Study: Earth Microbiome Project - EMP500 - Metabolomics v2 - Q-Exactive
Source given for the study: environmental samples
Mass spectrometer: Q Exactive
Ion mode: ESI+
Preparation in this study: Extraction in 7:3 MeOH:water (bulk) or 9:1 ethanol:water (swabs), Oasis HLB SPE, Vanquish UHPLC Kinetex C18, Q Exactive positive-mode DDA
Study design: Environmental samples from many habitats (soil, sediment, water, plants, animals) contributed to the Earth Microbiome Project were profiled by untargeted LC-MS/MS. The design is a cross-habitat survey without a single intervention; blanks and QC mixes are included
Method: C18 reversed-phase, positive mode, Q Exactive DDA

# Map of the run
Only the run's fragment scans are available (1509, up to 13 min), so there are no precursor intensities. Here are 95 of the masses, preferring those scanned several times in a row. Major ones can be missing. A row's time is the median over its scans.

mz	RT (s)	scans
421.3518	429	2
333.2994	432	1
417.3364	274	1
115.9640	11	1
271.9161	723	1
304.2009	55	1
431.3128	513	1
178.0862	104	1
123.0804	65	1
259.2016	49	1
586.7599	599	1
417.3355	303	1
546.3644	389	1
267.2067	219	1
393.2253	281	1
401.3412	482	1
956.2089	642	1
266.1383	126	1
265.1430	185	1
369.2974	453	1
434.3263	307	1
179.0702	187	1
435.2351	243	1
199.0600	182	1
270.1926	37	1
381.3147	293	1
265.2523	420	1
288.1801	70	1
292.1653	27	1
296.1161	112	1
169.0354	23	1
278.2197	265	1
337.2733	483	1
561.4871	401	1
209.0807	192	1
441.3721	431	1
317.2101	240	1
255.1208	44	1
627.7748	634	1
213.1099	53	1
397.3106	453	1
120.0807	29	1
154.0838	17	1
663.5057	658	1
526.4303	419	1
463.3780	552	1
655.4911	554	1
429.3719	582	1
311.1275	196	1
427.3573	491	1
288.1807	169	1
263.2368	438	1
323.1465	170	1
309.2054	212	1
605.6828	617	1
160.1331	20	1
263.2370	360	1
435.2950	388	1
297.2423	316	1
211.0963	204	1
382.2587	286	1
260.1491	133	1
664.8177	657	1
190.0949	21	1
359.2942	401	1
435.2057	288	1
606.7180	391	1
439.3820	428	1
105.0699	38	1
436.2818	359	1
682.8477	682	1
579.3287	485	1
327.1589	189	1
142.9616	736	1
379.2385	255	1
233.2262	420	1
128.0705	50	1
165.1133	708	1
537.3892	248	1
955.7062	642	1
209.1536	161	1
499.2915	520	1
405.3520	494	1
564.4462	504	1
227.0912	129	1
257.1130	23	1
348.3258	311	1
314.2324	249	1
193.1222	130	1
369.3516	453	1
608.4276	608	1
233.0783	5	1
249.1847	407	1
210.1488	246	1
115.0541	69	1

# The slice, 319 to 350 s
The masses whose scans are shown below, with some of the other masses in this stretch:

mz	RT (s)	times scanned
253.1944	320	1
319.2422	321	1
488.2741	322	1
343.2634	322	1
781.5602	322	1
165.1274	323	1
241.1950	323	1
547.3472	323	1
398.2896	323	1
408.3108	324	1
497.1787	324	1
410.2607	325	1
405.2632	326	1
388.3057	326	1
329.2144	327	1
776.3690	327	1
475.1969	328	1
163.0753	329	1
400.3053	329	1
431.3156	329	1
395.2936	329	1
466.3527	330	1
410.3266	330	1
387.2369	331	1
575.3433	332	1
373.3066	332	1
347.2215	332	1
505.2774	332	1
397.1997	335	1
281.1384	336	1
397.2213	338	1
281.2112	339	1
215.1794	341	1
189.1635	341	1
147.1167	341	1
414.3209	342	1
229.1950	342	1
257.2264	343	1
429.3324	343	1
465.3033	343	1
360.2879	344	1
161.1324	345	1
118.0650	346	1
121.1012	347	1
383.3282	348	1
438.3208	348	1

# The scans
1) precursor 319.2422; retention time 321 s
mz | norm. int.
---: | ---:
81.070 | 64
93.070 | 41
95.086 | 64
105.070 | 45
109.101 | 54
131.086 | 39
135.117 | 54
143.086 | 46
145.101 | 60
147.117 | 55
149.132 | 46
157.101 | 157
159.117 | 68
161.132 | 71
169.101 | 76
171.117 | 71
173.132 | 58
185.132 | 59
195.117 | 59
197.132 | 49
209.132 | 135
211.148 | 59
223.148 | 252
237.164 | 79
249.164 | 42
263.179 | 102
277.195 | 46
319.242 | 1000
Tentative composition C24H31+. Confidence 0.77.
Assigned peaks:
- 81.070 C6H9+
- 93.070 C7H9+
- 95.086 C7H11+
- 105.070 C8H9+
- 109.101 C8H13+
- 131.086 C10H11+
- 135.117 C10H15+
- 143.086 C11H11+
- 145.101 C11H13+
- 147.117 C11H15+
- 149.132 C11H17+
- 157.101 C12H13+
- 159.117 C12H15+
- 161.132 C12H17+
- 169.101 C13H13+
- 171.117 C13H15+
- 173.132 C13H17+
- 185.132 C14H17+
- 195.117 C15H15+
- 197.132 C15H17+
- 209.132 C16H17+
- 211.148 C16H19+
- 223.148 C17H19+ loss of C7H12
- 237.164 C18H21+ loss of C6H10
- 249.164 C19H21+ loss of C5H10
- 263.179 C20H23+ loss of C4H8
- 277.195 C21H25+ loss of C3H6
- 319.242 C24H31+ precursor

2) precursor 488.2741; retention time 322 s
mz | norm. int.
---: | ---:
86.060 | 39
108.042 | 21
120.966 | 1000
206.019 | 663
The ion is C22H44NNaO7P+. This ion alone may not settle the call. Some main peaks are unassigned, so the spectrum may be mixed.

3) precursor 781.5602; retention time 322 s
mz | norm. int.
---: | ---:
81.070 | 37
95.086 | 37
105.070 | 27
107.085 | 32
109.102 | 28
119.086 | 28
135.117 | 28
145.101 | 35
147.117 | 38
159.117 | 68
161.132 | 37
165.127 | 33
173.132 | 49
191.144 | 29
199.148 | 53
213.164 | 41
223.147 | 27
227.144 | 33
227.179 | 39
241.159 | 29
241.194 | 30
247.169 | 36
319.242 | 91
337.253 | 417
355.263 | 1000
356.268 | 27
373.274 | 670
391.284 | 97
The ion is C48H77O8+. Confidence 1.00.
Assigned peaks:
- 159.117 C12H15+
- 173.132 C13H17+
- 199.148 C15H19+
- 213.164 C16H21+
- 319.242 C24H31+
- 337.253 C24H33O+
- 355.263 C24H35O2+
- 373.274 C24H37O3+
- 391.284 C24H39O4+

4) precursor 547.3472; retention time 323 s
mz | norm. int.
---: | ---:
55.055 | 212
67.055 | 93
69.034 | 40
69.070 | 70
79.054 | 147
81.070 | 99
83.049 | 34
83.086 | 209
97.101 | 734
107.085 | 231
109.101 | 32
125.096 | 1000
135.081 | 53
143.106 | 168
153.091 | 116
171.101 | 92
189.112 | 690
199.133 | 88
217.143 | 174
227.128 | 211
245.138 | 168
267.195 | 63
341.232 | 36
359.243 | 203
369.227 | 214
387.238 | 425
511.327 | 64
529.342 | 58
Likely formula C28H50O10 ([M+H]+, ion C28H51O10+). Confidence 0.83.
Assigned peaks:
- 55.055 C4H7+
- 67.055 C5H7+
- 69.034 C4H5O+
- 69.070 C5H9+
- 79.054 C6H7+
- 81.070 C6H9+
- 83.086 C6H11+
- 97.101 C7H13+
- 107.085 C8H11+
- 125.096 C8H13O+
- 135.081 C9H11O+
- 143.106 C8H15O2+
- 153.091 C9H13O2+
- 171.101 C9H15O3+
- 189.112 C9H17O4+
- 199.133 C11H19O3+
- 217.143 C11H21O4+
- 227.128 C12H19O4+
- 245.138 C12H21O5+
- 267.195 C16H27O3+
- 359.243 C19H35O6+
- 369.227 C20H33O6+
- 387.238 C20H35O7+
- 511.327 C28H47O8+ loss of 2 H2O

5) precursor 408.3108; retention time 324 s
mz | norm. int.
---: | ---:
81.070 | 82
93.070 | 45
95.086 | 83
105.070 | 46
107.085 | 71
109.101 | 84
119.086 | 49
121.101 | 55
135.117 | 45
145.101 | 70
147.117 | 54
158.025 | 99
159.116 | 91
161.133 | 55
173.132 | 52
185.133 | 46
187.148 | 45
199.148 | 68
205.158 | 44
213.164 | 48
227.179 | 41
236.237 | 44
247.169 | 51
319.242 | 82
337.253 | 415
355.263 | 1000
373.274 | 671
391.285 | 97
Tentatively 7alpha-hydroxy-3-oxo-5beta-cholan-24-oate, CC(CCC(=O)O)C1CCC2C3C(O)CC4CC(=O)CCC4(C)C3CCC12C or a related isomer (C24H38O4, [M+NH4]+). Confidence 0.66.
Assigned peaks:
- 81.070 C6H9+
- 93.070 C7H9+
- 95.086 C7H11+
- 105.070 C8H9+
- 107.085 C8H11+
- 109.101 C8H13+
- 119.086 C9H11+
- 121.101 C9H13+
- 135.117 C10H15+
- 145.101 C11H13+
- 147.117 C11H15+
- 159.116 C12H15+
- 161.133 C12H17+
- 173.132 C13H17+
- 185.133 C14H17+
- 187.148 C14H19+
- 199.148 C15H19+
- 205.158 C14H21O+
- 213.164 C16H21+
- 236.237 C16H30N+
- 247.169 C16H23O2+
- 319.242 C24H31+
- 337.253 C24H33O+
- 355.263 C24H35O2+ loss of 2 H2O + NH3
- 373.274 C24H37O3+ loss of H2O + NH3
- 391.285 C24H39O4+ loss of NH3

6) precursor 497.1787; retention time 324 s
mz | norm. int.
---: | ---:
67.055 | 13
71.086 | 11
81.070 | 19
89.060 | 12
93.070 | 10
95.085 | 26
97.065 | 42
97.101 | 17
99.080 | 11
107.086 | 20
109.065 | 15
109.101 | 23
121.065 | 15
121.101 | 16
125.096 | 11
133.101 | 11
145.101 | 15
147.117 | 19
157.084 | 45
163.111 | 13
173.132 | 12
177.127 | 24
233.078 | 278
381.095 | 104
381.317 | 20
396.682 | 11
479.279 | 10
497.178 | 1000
Tentative composition C25H30NaO9+. A better scan would help confirm this. Confidence 0.77.
Assigned peaks:
- 67.055 C5H7+
- 81.070 C6H9+
- 89.060 C4H9O2+
- 95.085 C7H11+
- 97.065 C6H9O+
- 97.101 C7H13+
- 107.086 C8H11+
- 109.065 C7H9O+
- 109.101 C8H13+
- 121.065 C8H9O+
- 121.101 C9H13+
- 133.101 C10H13+
- 145.101 C11H13+
- 147.117 C11H15+
- 157.084 C6H14NaO3+
- 163.111 C11H15O+
- 173.132 C13H17+
- 177.127 C12H17O+
- 233.078 C11H14NaO4+
- 381.095 C19H18NaO7+
- 497.178 C25H30NaO9+ precursor

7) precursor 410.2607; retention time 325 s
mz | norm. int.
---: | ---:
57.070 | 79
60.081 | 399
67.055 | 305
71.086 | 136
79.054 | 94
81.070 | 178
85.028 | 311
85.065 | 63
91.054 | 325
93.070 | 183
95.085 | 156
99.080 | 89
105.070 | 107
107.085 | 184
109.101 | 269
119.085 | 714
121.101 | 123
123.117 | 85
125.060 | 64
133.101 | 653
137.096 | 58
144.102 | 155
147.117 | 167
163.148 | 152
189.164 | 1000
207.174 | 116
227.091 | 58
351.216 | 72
Low-mass fragments fit 163.148 C12H19+, 147.117 C11H15+, 144.102 C7H14NO2+, 137.096 C9H13O+, 133.101 C10H13+, 125.060 C7H9O2+, 123.117 C9H15+, 121.101 C9H13+, 119.085 C9H11+, 109.101 C8H13+, 107.085 C8H11+, 105.070 C8H9+, 99.080 C6H11O+, 95.085 C7H11+, 93.070 C7H9+, 91.054 C7H7+, 85.065 C5H9O+, 85.028 C4H5O2+, 81.070 C6H9+, 79.054 C6H7+, 71.086 C5H11+, 67.055 C5H7+, 60.081 C3H10N+, 57.070 C4H9+. Possible markers: 91.054 (benzyl or tropylium), 85.028 (the acylcarnitine marker).

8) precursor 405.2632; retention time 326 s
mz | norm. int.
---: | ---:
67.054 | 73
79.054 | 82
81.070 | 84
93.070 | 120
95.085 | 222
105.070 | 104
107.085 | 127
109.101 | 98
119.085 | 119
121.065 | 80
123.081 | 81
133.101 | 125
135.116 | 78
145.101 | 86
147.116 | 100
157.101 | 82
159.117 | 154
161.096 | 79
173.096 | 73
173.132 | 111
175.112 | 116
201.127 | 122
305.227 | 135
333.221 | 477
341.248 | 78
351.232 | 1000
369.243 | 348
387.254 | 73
Level 3: related to the [M+H]+ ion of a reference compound, CC(CCC(=O)O)C1CCC2C3C(=O)C(O)C4CC(O)CCC4(C)C3CCC12C, with -H2 (-2.0157 Da). Formula C24H36O5, [M+H]+. The formula is firmer than the structure.
Assigned peaks:
- 79.054 C6H7+
- 81.070 C6H9+
- 93.070 C7H9+
- 95.085 C7H11+
- 105.070 C8H9+
- 107.085 C8H11+
- 109.101 C8H13+
- 119.085 C9H11+
- 121.065 C8H9O+
- 123.081 C8H11O+
- 133.101 C10H13+
- 135.116 C10H15+
- 145.101 C11H13+
- 147.116 C11H15+
- 157.101 C12H13+
- 159.117 C12H15+
- 161.096 C11H13O+
- 173.096 C12H13O+
- 173.132 C13H17+
- 175.112 C12H15O+
- 305.227 C23H29+
- 333.221 C24H29O+
- 341.248 C23H33O2+ loss of CH2O2 + H2O
- 351.232 C24H31O2+ loss of 3 H2O
- 369.243 C24H33O3+ loss of 2 H2O
- 387.254 C24H35O4+ loss of H2O

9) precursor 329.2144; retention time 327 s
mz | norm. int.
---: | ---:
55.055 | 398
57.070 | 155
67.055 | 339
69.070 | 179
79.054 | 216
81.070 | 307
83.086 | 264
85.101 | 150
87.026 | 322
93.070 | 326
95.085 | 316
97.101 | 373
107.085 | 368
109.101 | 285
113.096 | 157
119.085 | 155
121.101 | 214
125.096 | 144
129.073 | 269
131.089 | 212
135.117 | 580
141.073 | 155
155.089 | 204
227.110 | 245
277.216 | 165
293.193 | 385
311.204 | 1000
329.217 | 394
Precursor loses H2O to 311.204, 2 H2O to 293.193. Tentative formulas, best first: C18H33O3S+ 0.74. Assuming C18H33O3S+: peaks explained: 311.204 C18H31O2S+, 293.193 C18H29OS+, 277.216 C18H29O2+, 227.110 C12H19O2S+, 155.089 C9H15S+, 141.073 C8H13S+, 135.117 C10H15+, 131.089 C7H15S+, 129.073 C7H13S+, 125.096 C8H13O+, 121.101 C9H13+, 119.085 C9H11+, 113.096 C7H13O+, 109.101 C8H13+, 107.085 C8H11+, 97.101 C7H13+, 95.085 C7H11+, 93.070 C7H9+, 87.026 C4H7S+, 85.101 C6H13+, 83.086 C6H11+, 81.070 C6H9+, 79.054 C6H7+, 69.070 C5H9+, 67.055 C5H7+, 57.070 C4H9+, 55.055 C4H7+.

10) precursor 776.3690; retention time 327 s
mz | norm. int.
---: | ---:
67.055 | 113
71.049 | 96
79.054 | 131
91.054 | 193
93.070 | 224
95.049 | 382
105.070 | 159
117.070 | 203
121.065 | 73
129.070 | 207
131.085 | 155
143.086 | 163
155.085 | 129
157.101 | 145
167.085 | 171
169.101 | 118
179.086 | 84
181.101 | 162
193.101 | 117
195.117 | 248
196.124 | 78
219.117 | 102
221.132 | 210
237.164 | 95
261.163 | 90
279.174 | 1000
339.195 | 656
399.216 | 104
Likely formula C36H54O17 ([M+NH4]+, ion C36H58NO17+). Confidence 0.85.
Assigned peaks:
- 67.055 C5H7+
- 71.049 C4H7O+
- 79.054 C6H7+
- 91.054 C7H7+
- 93.070 C7H9+
- 95.049 C6H7O+
- 105.070 C8H9+
- 117.070 C9H9+
- 121.065 C8H9O+
- 129.070 C10H9+
- 131.085 C10H11+
- 143.086 C11H11+
- 155.085 C12H11+
- 157.101 C12H13+
- 167.085 C13H11+
- 169.101 C13H13+
- 179.086 C14H11+
- 181.101 C14H13+
- 193.101 C15H13+
- 195.117 C15H15+
- 219.117 C17H15+
- 221.132 C17H17+
- 237.164 C18H21+
- 261.163 C20H21+
- 279.174 C20H23O+
- 339.195 C22H27O3+
- 399.216 C24H31O5+

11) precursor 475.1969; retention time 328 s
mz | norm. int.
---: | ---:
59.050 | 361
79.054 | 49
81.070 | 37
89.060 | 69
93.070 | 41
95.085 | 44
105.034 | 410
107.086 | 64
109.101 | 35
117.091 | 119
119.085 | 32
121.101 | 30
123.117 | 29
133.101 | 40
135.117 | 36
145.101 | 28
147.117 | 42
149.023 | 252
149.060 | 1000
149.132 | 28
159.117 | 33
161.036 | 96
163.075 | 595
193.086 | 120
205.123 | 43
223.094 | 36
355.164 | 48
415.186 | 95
Likely formula C25H30O9 ([M+H]+, ion C25H31O9+). A better scan would help confirm this. Confidence 0.71.
Ranked candidates for C25H30O9 [M+H]+:
- O=C(OCCOCCOCCOCCOCCOC(=O)c1ccccc1)C(=O)c1ccccc1, p=12%
- not listed, p=88%
Assigned peaks:
- 59.050 C3H7O+
- 79.054 C6H7+
- 89.060 C4H9O2+
- 93.070 C7H9+
- 95.085 C7H11+
- 105.034 C7H5O+
- 107.086 C8H11+
- 117.091 C6H13O2+
- 147.117 C11H15+
- 149.023 C8H5O3+
- 149.060 C9H9O2+
- 163.075 C10H11O2+
- 193.086 C11H13O3+
- 205.123 C13H17O2+

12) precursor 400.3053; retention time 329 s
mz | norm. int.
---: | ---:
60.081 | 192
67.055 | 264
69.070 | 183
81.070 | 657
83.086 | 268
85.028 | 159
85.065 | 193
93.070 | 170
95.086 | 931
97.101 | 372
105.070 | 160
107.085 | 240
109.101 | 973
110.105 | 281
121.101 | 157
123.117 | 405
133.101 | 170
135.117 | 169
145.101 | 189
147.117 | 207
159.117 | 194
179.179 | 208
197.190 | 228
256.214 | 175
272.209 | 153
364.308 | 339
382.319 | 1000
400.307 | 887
Tentative composition C22H42NO5+. Confidence 0.78.
Assigned peaks:
- 60.081 C3H10N+
- 67.055 C5H7+
- 69.070 C5H9+
- 81.070 C6H9+
- 83.086 C6H11+
- 85.028 C4H5O2+
- 85.065 C5H9O+
- 93.070 C7H9+
- 95.086 C7H11+
- 97.101 C7H13+
- 105.070 C8H9+
- 107.085 C8H11+
- 109.101 C8H13+
- 121.101 C9H13+
- 123.117 C9H15+
- 133.101 C10H13+
- 135.117 C10H15+
- 145.101 C11H13+
- 147.117 C11H15+
- 159.117 C12H15+
- 179.179 C13H23+
- 197.190 C13H25O+
- 400.307 C22H42NO5+ precursor

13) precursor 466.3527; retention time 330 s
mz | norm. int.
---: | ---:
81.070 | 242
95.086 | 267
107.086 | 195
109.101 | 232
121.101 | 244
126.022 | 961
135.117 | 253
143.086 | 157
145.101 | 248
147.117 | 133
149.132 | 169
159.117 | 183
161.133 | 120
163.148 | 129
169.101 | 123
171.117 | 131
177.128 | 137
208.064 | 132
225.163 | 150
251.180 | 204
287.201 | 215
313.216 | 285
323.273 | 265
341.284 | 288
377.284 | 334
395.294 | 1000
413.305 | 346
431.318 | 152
Likely formula C27H44O5 ([M+NH4]+, ion C27H48NO5+). Confidence 0.90.
Assigned peaks:
- 81.070 C6H9+
- 95.086 C7H11+
- 107.086 C8H11+
- 109.101 C8H13+
- 121.101 C9H13+
- 135.117 C10H15+
- 143.086 C11H11+
- 145.101 C11H13+
- 147.117 C11H15+
- 149.132 C11H17+
- 159.117 C12H15+
- 161.133 C12H17+
- 163.148 C12H19+
- 169.101 C13H13+
- 171.117 C13H15+
- 177.128 C12H17O+
- 225.163 C17H21+
- 251.180 C19H23+
- 323.273 C24H35+
- 341.284 C24H37O+
- 377.284 C27H37O+
- 395.294 C27H39O2+
- 413.305 C27H41O3+ loss of 2 H2O + NH3

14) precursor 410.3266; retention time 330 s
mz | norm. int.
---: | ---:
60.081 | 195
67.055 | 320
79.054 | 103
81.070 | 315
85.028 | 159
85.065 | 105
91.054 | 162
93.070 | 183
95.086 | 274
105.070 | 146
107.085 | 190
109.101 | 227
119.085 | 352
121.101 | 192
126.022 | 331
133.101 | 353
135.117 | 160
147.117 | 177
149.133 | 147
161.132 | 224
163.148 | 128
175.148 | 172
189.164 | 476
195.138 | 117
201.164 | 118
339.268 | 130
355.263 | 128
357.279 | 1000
The ion is C24H44NO4+. Confidence 1.00.
Assigned peaks:
- 67.055 C5H7+
- 79.054 C6H7+
- 81.070 C6H9+
- 85.028 C4H5O2+
- 85.065 C5H9O+
- 91.054 C7H7+
- 93.070 C7H9+
- 95.086 C7H11+
- 105.070 C8H9+
- 107.085 C8H11+
- 109.101 C8H13+
- 119.085 C9H11+
- 121.101 C9H13+
- 133.101 C10H13+
- 135.117 C10H15+
- 147.117 C11H15+
- 149.133 C11H17+
- 161.132 C12H17+
- 163.148 C12H19+
- 175.148 C13H19+
- 189.164 C14H21+
- 195.138 C12H19O2+
- 201.164 C15H21+
- 339.268 C24H35O+
- 357.279 C24H37O2+ loss of 2 H2O + NH3

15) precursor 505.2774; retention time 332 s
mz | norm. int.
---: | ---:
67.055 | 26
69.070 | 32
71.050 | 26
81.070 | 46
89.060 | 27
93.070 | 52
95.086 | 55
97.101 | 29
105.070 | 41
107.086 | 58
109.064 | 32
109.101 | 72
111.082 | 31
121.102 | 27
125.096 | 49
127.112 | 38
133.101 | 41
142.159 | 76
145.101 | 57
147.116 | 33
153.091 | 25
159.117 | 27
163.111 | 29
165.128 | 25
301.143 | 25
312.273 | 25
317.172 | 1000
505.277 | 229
Likely formula C26H42O8 ([M+Na]+, ion C26H42NaO8+). Confidence 0.92.
Assigned peaks:
- 81.070 C6H9+
- 93.070 C7H9+
- 95.086 C7H11+
- 105.070 C8H9+
- 107.086 C8H11+
- 109.101 C8H13+
- 125.096 C8H13O+
- 133.101 C10H13+
- 145.101 C11H13+
- 317.172 C17H26NaO4+
- 505.277 C26H42NaO8+ precursor

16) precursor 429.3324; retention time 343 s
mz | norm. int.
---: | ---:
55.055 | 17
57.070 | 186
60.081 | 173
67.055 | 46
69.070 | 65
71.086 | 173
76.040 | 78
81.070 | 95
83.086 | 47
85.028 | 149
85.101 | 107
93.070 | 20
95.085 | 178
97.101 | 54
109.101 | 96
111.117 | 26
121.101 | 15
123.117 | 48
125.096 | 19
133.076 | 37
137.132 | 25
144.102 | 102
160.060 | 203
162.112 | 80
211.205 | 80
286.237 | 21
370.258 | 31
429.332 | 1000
Likely formula C23H44N2O5 ([M+H]+, ion C23H45N2O5+). Confidence 0.92.
Ranked candidates for C23H44N2O5 [M+H]+:
- CCCCCCCCCCCCCC(=O)NCC(=O)OC(CC(=O)[O-])C[N+](C)(C)C (in silico), p=22%
- not listed, p=78%
Assigned peaks:
- 55.055 C4H7+
- 57.070 C4H9+
- 60.081 C3H10N+
- 67.055 C5H7+
- 69.070 C5H9+
- 71.086 C5H11+
- 76.040 C2H6NO2+
- 81.070 C6H9+
- 83.086 C6H11+
- 85.028 C4H5O2+
- 85.101 C6H13+
- 93.070 C7H9+
- 95.085 C7H11+
- 97.101 C7H13+
- 109.101 C8H13+
- 111.117 C8H15+
- 121.101 C9H13+
- 123.117 C9H15+
- 125.096 C8H13O+
- 133.076 C8H9N2+
- 137.132 C10H17+
- 144.102 C7H14NO2+
- 160.060 C6H10NO4+
- 162.112 C7H16NO3+
- 211.205 C14H27O+
- 286.237 C16H32NO3+
- 370.258 C20H36NO5+ loss of C3H9N
- 429.332 C23H45N2O5+ precursor

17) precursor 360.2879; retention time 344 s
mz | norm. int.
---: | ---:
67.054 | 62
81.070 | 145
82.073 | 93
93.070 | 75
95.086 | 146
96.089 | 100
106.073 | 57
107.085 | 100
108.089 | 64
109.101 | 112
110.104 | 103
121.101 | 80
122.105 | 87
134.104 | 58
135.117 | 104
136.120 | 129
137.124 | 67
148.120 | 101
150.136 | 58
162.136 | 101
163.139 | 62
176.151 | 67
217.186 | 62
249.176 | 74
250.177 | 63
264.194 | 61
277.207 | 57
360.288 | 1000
Low-mass fragments fit 135.117 C10H15+, 121.101 C9H13+, 109.101 C8H13+, 107.085 C8H11+, 95.086 C7H11+, 93.070 C7H9+, 81.070 C6H9+, 67.054 C5H7+.

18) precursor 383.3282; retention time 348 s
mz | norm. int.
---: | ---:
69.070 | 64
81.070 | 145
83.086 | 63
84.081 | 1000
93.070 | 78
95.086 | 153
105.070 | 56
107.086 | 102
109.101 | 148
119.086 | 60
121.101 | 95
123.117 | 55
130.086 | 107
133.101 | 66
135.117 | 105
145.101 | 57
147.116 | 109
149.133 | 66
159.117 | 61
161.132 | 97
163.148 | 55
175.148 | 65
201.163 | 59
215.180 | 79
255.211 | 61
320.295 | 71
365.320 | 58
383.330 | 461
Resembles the [M+H]+ spectrum of FA 18:2 amide of lysine (m/z 409.3425); the precursor differs by -C2H2. Likely C22H42N2O3, observed as [M+H]+. Most simply C2H2 fewer, position undetermined. The scaffold is a hypothesis.
Assigned peaks:
- 69.070 C5H9+
- 81.070 C6H9+
- 83.086 C6H11+
- 84.081 C5H10N+
- 93.070 C7H9+
- 95.086 C7H11+
- 105.070 C8H9+
- 107.086 C8H11+
- 109.101 C8H13+
- 119.086 C9H11+
- 121.101 C9H13+
- 123.117 C9H15+
- 130.086 C6H12NO2+
- 133.101 C10H13+
- 135.117 C10H15+
- 145.101 C11H13+
- 147.116 C11H15+
- 149.133 C11H17+
- 159.117 C12H15+
- 161.132 C12H17+
- 163.148 C12H19+
- 175.148 C13H19+
- 201.163 C15H21+
- 320.295 C21H38NO+ loss of CH5NO2
- 383.330 C22H43N2O3+ precursor

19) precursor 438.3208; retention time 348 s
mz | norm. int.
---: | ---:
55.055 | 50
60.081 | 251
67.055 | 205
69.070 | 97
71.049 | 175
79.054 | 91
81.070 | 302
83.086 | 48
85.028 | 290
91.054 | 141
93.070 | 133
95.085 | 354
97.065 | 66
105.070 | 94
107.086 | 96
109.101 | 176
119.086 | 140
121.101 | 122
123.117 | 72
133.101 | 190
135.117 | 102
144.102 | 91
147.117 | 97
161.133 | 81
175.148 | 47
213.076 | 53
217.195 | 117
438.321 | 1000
acylcarnitine; CAR 18:3;O; C25H43NO5; [M+H]+.
Assigned peaks:
- 55.055 C4H7+
- 60.081 C3H10N+
- 67.055 C5H7+
- 69.070 C5H9+
- 71.049 C4H7O+
- 79.054 C6H7+
- 81.070 C6H9+
- 83.086 C6H11+
- 85.028 C4H5O2+
- 91.054 C7H7+
- 93.070 C7H9+
- 95.085 C7H11+
- 97.065 C6H9O+
- 105.070 C8H9+
- 107.086 C8H11+
- 109.101 C8H13+
- 119.086 C9H11+
- 121.101 C9H13+
- 123.117 C9H15+
- 133.101 C10H13+
- 135.117 C10H15+
- 144.102 C7H14NO2+
- 147.117 C11H15+
- 161.133 C12H17+
- 175.148 C13H19+
- 213.076 C10H13O5+
- 217.195 C16H25+
- 438.321 C25H44NO5+ precursor

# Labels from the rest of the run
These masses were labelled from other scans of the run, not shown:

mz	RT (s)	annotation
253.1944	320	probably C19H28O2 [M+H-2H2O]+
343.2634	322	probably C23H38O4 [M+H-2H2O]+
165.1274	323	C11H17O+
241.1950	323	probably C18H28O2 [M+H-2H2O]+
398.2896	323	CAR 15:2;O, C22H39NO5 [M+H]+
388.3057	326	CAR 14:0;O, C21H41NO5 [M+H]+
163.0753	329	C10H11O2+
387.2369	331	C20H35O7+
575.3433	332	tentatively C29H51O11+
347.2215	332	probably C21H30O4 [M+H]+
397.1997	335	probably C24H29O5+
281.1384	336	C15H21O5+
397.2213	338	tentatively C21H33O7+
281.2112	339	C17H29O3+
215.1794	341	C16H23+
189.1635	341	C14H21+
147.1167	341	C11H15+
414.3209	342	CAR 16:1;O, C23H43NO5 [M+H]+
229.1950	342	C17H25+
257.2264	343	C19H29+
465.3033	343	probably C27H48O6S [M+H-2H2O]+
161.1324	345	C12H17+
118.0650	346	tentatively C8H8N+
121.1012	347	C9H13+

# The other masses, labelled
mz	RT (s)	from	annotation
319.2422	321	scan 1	tentatively C24H31+
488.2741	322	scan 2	probably C22H44NNaO7P+ (the spectrum may be mixed)
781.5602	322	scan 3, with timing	probably [2M+H]+ of the molecule that gives 408.3108 (tentatively 7alpha-hydroxy-3-oxo-5beta-cholan-24-oate or an isomer)
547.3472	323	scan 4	probably C28H50O10 [M+H]+
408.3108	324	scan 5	tentatively 7alpha-hydroxy-3-oxo-5beta-cholan-24-oate or an isomer, C24H38O4 [M+NH4]+
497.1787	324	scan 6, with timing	probably [M+Na]+ of the molecule that gives 475.1969 (C25H30O9)
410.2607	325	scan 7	unknown
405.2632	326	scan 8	probably C24H36O5 [M+H]+
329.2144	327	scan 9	unknown
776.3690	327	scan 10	probably C36H54O17 [M+NH4]+
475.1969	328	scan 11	probably C25H30O9 [M+H]+
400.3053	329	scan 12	tentatively C22H42NO5+
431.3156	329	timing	probably [M+H-H2O]+ of the molecule that gives 466.3527 (C27H44O5)
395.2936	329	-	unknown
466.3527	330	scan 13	probably C27H44O5 [M+NH4]+
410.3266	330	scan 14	C24H44NO4+
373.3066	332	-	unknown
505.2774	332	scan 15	probably C26H42O8 [M+Na]+
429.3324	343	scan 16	probably C23H44N2O5 [M+H]+
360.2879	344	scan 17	unknown
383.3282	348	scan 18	probably C22H42N2O3 [M+H]+
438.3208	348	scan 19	CAR 18:3;O, C25H43NO5 [M+H]+

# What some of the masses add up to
- At 324 s, 2 masses probably come from one molecule, tentatively 7alpha-hydroxy-3-oxo-5beta-cholan-24-oate or an isomer (C24H38O4): 408.3108 [M+NH4]+ and 781.5602 [2M+H]+.
- At 328 s, 2 masses probably come from one molecule, C25H30O9: 475.1969 [M+H]+ and 497.1787 [M+Na]+.
- At 330 s, 2 masses probably come from one molecule, C27H44O5: 466.3527 [M+NH4]+ and 431.3156 [M+H-H2O]+.